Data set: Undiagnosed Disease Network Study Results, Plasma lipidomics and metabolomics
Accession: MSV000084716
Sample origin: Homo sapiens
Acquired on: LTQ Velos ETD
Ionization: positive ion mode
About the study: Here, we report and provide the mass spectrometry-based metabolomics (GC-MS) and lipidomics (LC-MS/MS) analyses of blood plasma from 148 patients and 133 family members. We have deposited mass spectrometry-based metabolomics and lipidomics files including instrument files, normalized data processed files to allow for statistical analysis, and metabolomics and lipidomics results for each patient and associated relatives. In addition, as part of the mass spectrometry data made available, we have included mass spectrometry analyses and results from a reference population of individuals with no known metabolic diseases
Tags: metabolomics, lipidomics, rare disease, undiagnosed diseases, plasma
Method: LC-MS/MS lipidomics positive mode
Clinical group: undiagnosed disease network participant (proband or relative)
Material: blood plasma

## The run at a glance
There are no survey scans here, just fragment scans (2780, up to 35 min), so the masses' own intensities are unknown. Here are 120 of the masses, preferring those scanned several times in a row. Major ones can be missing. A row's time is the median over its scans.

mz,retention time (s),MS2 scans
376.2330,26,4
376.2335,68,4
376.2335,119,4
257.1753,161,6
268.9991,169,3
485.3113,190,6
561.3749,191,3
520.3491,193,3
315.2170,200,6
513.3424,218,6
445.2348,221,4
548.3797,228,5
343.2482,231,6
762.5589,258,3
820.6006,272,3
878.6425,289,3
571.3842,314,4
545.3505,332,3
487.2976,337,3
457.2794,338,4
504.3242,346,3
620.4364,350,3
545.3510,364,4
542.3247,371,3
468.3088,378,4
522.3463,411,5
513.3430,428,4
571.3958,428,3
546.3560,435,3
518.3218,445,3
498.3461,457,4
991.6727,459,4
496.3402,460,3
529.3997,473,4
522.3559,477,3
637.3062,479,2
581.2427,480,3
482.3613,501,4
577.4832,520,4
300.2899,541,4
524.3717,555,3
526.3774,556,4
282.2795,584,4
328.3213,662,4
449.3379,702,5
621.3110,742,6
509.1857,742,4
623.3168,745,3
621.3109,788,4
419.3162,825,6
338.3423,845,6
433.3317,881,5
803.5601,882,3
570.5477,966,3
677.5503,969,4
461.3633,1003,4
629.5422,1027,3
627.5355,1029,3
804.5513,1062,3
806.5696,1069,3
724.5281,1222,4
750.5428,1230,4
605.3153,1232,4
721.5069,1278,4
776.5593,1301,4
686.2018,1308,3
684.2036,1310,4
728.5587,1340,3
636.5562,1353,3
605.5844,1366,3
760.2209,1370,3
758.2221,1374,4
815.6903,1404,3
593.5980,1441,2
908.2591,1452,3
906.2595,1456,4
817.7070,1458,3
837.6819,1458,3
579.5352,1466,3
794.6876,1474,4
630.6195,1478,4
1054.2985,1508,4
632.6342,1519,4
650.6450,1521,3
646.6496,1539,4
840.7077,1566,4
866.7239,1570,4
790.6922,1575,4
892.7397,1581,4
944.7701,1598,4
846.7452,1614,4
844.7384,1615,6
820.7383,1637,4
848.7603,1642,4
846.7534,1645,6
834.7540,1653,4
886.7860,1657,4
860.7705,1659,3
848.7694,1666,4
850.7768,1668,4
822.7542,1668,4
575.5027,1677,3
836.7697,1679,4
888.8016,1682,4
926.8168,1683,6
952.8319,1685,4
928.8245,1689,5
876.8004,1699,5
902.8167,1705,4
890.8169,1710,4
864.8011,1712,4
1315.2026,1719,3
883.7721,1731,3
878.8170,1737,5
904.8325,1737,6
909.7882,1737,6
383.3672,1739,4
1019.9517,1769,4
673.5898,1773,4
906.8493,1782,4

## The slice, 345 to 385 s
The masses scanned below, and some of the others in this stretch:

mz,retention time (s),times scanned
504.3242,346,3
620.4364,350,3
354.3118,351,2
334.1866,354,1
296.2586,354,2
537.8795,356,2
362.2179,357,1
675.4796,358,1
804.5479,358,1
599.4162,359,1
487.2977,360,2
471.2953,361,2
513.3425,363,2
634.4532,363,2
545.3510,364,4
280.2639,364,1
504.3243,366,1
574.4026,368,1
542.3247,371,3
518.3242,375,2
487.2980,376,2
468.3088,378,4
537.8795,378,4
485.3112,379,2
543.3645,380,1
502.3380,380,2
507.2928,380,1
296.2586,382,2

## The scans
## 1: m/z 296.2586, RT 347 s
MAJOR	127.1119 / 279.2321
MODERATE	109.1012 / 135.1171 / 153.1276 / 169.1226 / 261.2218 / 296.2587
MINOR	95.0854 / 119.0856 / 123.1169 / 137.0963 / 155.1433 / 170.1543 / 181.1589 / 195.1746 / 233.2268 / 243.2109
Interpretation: Composition C18H34NO2+; not identified further. Estimated probability 0.98.

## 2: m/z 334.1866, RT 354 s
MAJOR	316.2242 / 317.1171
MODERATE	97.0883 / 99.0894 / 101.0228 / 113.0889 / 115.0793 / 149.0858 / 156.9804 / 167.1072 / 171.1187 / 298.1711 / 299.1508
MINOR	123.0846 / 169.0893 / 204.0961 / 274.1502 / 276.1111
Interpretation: Neutral losses: H2O + NH3 to 299.1508. Composition C15H28NO7+; not identified further. This scan alone may not settle the call.

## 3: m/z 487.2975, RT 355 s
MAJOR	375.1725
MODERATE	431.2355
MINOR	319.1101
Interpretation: Neutral losses: C4H8 to 431.2355. Tentatively CC(C)(C)c1cc2c(c(C(C)(C)C)c1)OP(=O)(O)Oc1c(cc(C(C)(C)C)cc1C(C)(C)C)C2 (C29H43O4P, [M+H]+). Estimated probability 0.52.
Chance of each structure for C29H43O4P [M+H]+:
  CC(C)(C)c1cc2c(c(C(C)(C)C)c1)OP(=O)(O)Oc1c(cc(C(C)(C)C)cc1C(C)(C)C)C2, p=0.52
  CC(C)(C)c1ccc2c(C(C)(C)C)c1Cc1c(C(C)(C)C)ccc(c1C(C)(C)C)OP(=O)(O)O2, p=0.04
  COP1(=O)Oc2c(cc(C(C)(C)C)cc2C(C)(C)C)-c2cc(C(C)(C)C)cc(C(C)(C)C)c2O1, p=0.04
  CC(C)(C)c1cc2c(c(C(C)(C)C)c1)Cc1c(cc(C(C)(C)C)cc1C(C)(C)C)OP(=O)(O)O2, p=0.04
  other, p=0.36

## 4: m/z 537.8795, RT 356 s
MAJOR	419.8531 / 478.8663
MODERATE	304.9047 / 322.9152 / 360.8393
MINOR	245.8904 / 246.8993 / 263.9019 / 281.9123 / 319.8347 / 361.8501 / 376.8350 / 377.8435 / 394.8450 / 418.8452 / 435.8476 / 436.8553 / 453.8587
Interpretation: Likely inorganic or metal-containing ion. Estimated probability 0.80.

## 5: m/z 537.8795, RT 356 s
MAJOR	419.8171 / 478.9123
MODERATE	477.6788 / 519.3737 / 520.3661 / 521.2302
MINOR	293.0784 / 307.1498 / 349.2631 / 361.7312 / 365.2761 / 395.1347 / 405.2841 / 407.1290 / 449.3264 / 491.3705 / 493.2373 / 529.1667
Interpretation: Likely inorganic or metal-containing ion. This scan alone may not settle the call. Estimated probability 0.78.

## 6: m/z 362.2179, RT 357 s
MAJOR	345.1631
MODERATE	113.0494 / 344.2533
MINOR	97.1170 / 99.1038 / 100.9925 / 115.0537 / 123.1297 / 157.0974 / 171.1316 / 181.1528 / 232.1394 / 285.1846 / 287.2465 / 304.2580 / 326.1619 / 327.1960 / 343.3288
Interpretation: Composition C17H32NO7+; not identified further. This scan alone may not settle the call. Much of the strong signal is not assigned to this ion.

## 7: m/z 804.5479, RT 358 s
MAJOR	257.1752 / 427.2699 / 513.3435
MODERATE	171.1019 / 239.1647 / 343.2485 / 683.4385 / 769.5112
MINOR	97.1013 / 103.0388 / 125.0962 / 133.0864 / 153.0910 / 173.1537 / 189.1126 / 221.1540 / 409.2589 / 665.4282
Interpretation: Neutral losses: H2O + NH3 to 769.5112. Low-mass fragments fit 171.1019 C9H15O3+, 133.0864 C6H13O3+, 125.0962 C8H13O+, 103.0388 C4H7O3+, 97.1013 C7H13+. No formula scored well. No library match.

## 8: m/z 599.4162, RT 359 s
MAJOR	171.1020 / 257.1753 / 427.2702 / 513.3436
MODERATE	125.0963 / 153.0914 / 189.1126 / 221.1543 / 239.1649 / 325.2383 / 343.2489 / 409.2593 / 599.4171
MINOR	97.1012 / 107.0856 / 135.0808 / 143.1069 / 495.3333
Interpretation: Low-mass fragments fit 171.1020 C9H15O3+, 125.0963 C8H13O+, 97.1012 C7H13+. Formula candidates: C33H59O9+ 0.80. Top candidate: [M+H]+ of C33H58O9. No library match.

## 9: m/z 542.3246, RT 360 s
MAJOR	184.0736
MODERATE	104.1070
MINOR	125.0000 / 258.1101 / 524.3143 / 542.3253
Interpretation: LPC 20:5, C28H48NO7P, [M+H]+; lysophosphatidylcholine by its class-specific fragments.

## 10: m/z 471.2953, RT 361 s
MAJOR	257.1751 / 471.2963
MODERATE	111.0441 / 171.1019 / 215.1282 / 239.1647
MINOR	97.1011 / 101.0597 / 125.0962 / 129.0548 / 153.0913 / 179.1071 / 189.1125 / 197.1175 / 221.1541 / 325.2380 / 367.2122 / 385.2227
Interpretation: Best ion formula, uncertain: C25H43O8+. Estimated probability 0.54.

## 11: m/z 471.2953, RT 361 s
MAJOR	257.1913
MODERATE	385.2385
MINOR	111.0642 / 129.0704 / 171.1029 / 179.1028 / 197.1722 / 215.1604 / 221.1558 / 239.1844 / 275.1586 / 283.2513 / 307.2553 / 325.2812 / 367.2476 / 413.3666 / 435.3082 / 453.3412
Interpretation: Best ion formula, uncertain: C25H43O8+. Estimated probability 0.66.

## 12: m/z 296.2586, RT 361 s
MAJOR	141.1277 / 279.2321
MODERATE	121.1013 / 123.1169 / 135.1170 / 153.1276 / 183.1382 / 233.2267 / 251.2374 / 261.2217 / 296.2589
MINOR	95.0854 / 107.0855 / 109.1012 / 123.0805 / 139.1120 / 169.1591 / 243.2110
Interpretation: Composition C18H34NO2+; not identified further. Estimated probability 0.99.

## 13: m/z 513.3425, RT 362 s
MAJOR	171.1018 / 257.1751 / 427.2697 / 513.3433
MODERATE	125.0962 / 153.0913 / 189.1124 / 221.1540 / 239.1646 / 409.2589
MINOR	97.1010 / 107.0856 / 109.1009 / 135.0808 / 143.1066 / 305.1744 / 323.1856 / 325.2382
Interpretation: Best ion formula, uncertain: C28H49O8+. Estimated probability 0.90.

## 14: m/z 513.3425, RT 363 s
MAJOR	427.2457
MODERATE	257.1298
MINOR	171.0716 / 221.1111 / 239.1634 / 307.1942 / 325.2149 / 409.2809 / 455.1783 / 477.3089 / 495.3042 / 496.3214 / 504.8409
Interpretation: Best ion formula, uncertain: C28H49O8+. This scan alone may not settle the call. Much of the strong signal is not assigned to this ion.

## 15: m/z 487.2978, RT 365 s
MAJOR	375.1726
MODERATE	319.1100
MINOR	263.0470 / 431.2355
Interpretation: Neutral losses: C4H8 to 431.2355. Tentatively CC(C)(C)c1cc2c(c(C(C)(C)C)c1)OP(=O)(O)Oc1c(cc(C(C)(C)C)cc1C(C)(C)C)C2 (C29H43O4P, [M+H]+). Estimated probability 0.54. Class: Organic phosphoric acids and derivatives.
Chance of each structure for C29H43O4P [M+H]+:
  CC(C)(C)c1cc2c(c(C(C)(C)C)c1)OP(=O)(O)Oc1c(cc(C(C)(C)C)cc1C(C)(C)C)C2, p=0.54
  CC(C)(C)c1ccc2c(C(C)(C)C)c1Cc1c(C(C)(C)C)ccc(c1C(C)(C)C)OP(=O)(O)O2, p=0.04
  COP1(=O)Oc2c(cc(C(C)(C)C)cc2C(C)(C)C)-c2cc(C(C)(C)C)cc(C(C)(C)C)c2O1, p=0.04
  CC(C)(C)c1cc2c(c(C(C)(C)C)c1)Cc1c(cc(C(C)(C)C)cc1C(C)(C)C)OP(=O)(O)O2, p=0.04
  other, p=0.34

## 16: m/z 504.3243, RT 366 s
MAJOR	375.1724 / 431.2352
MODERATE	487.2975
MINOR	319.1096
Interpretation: Neutral losses: NH3 to 487.2975. Best ion formula, uncertain: C29H47NO4P+. Estimated probability 0.59.
Chance of each structure for C29H43O4P [M+NH4]+:
  CC(C)(C)c1cc2c(c(C(C)(C)C)c1)OP(=O)(O)Oc1c(cc(C(C)(C)C)cc1C(C)(C)C)C2, p=0.47
  other, p=0.53

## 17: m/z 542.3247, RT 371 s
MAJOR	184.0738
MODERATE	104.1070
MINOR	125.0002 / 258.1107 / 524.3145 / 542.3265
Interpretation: Lipid: LPC 20:5 (C28H48NO7P, [M+H]+). The chain is known only by its carbons and double bonds.

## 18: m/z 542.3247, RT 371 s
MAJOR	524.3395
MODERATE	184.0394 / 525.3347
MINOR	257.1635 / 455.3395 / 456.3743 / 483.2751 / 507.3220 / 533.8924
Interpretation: Best ion formula, uncertain: C28H49NO7P+. This scan alone may not settle the call. Much of the strong signal is not assigned to this ion.

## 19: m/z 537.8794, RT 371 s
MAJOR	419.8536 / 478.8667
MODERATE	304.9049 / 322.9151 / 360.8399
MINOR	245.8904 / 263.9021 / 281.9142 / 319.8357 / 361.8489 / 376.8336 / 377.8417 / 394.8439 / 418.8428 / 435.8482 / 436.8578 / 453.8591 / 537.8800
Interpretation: Likely inorganic or metal-containing ion. Estimated probability 0.80.

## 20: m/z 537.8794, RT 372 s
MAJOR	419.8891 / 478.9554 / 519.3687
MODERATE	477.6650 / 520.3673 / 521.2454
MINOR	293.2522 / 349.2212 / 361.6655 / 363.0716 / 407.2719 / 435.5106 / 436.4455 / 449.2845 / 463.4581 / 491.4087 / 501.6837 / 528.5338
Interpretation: Likely inorganic or metal-containing ion. This scan alone may not settle the call. Estimated probability 0.78.

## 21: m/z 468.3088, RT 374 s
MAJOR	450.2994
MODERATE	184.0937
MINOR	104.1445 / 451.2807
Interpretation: Neutral losses: H2O to 450.2994. Composition C22H47NO7P+; not identified further. Estimated probability 0.90. Class: Glycerophospholipids. This scan alone may not settle the call.

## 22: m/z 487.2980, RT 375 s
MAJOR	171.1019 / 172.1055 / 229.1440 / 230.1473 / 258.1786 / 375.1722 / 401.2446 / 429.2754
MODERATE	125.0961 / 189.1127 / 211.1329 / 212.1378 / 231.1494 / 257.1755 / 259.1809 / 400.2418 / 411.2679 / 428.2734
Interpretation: Best ion formula, uncertain: C29H44O4P+. This scan alone may not settle the call.

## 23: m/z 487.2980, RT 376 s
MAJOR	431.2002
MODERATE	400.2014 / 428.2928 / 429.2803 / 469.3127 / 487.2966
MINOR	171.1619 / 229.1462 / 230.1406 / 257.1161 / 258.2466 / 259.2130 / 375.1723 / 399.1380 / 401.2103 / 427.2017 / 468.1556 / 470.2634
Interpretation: Best ion formula, uncertain: C29H44O4P+. This scan alone may not settle the call. Much of the strong signal is not assigned to this ion.

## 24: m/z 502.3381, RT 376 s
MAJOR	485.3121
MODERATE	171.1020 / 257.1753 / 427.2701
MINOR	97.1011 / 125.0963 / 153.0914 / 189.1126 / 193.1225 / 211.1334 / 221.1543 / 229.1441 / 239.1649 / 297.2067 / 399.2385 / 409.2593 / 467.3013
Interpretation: Ion C26H48NO8+, likely [M+NH4]+ of C26H44O8; structure open. Estimated probability 0.94.

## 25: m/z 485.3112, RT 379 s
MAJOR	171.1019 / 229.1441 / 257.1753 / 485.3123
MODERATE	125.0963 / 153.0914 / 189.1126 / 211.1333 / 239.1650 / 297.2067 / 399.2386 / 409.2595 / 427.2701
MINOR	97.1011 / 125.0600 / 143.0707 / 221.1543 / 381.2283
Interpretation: Appears at about the same time as scan 24, and together they fit one molecule, C26H44O8, as [M+NH4]+ there and [M+H]+ here. So this ion is probably C26H45O8+.

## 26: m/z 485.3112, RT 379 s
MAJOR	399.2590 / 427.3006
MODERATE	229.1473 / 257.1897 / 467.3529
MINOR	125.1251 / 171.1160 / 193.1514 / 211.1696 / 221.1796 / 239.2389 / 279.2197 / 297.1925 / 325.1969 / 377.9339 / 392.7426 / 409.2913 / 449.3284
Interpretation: Elutes with scan 24, and the two masses fit one molecule, C26H44O8, as [M+NH4]+ there and [M+H]+ here. The ion is then C26H45O8+.

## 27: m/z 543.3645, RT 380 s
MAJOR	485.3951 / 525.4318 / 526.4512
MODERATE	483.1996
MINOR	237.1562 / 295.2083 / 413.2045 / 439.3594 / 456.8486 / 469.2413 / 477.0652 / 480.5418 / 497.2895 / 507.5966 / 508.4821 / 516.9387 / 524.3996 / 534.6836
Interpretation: Composition C28H51N2O8+; not identified further. This ion alone may not settle the call. Much of the strong signal is not assigned to this ion.

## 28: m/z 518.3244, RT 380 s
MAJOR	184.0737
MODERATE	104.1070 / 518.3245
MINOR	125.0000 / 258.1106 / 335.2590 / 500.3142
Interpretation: Level 3: LPC 18:3 | C26H48NO7P | [M+H]+.

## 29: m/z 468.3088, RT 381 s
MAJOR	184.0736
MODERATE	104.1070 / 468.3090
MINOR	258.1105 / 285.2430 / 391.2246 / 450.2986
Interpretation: lysophosphatidylcholine; LPC 14:0; C22H46NO7P; [M+H]+.

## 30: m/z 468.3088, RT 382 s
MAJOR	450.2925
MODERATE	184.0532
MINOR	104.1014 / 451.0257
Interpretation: Best ion formula, uncertain: C22H47NO7P+. This scan alone may not settle the call.

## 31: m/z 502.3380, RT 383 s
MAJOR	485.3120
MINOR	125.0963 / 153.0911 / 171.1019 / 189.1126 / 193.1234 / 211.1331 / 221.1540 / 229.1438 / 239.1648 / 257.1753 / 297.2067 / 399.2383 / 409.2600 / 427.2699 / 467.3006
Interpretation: Ion C26H48NO8+, likely [M+NH4]+ of C26H44O8; structure open. Estimated probability 0.95.

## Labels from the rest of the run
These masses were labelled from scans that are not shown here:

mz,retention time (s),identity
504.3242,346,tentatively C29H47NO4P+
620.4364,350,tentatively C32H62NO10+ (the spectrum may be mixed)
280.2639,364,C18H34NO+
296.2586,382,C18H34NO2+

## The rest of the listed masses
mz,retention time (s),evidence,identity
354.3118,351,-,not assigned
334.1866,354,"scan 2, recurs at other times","probably C15H28NO7+ (perhaps background, or a peak's tail)"
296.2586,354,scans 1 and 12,C18H34NO2+
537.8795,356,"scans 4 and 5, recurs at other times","probably an inorganic or metal-containing ion (perhaps background, or a peak's tail)"
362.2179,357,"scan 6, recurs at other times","probably C17H32NO7+ (the spectrum may be mixed) (perhaps background, or a peak's tail)"
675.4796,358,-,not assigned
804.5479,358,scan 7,not assigned
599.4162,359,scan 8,not assigned
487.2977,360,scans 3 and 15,"tentatively CC(C)(C)c1cc2c(c(C(C)(C)C)c1)OP(=O)(O)Oc1c(cc(C(C)(C)C)cc1C(C)(C)C)C2, C29H43O4P [M+H]+, usually a lab contaminant"
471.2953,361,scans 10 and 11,tentatively C25H43O8+
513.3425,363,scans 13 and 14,tentatively C28H49O8+
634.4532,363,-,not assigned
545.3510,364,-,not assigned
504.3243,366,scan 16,tentatively C29H47NO4P+
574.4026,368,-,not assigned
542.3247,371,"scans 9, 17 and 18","LPC 20:5, C28H48NO7P [M+H]+"
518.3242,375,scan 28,"LPC 18:3, C26H48NO7P [M+H]+"
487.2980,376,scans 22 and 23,tentatively C29H44O4P+
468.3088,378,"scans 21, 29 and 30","LPC 14:0, C22H46NO7P [M+H]+"
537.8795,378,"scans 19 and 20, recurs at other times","probably an inorganic or metal-containing ion (perhaps background, or a peak's tail)"
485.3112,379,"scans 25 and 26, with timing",probably [M+H]+ of the molecule that gives 502.3380 (C26H44O8)
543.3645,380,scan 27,probably C28H51N2O8+ (the spectrum may be mixed)
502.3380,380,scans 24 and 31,probably C26H44O8 [M+NH4]+
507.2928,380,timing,probably [M+Na]+ of the molecule that gives 502.3380 (C26H44O8)

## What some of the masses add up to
- At 380 s, 3 masses probably come from one molecule, C26H44O8: 502.3380 [M+NH4]+, 485.3112 [M+H]+ and 507.2928 [M+Na]+.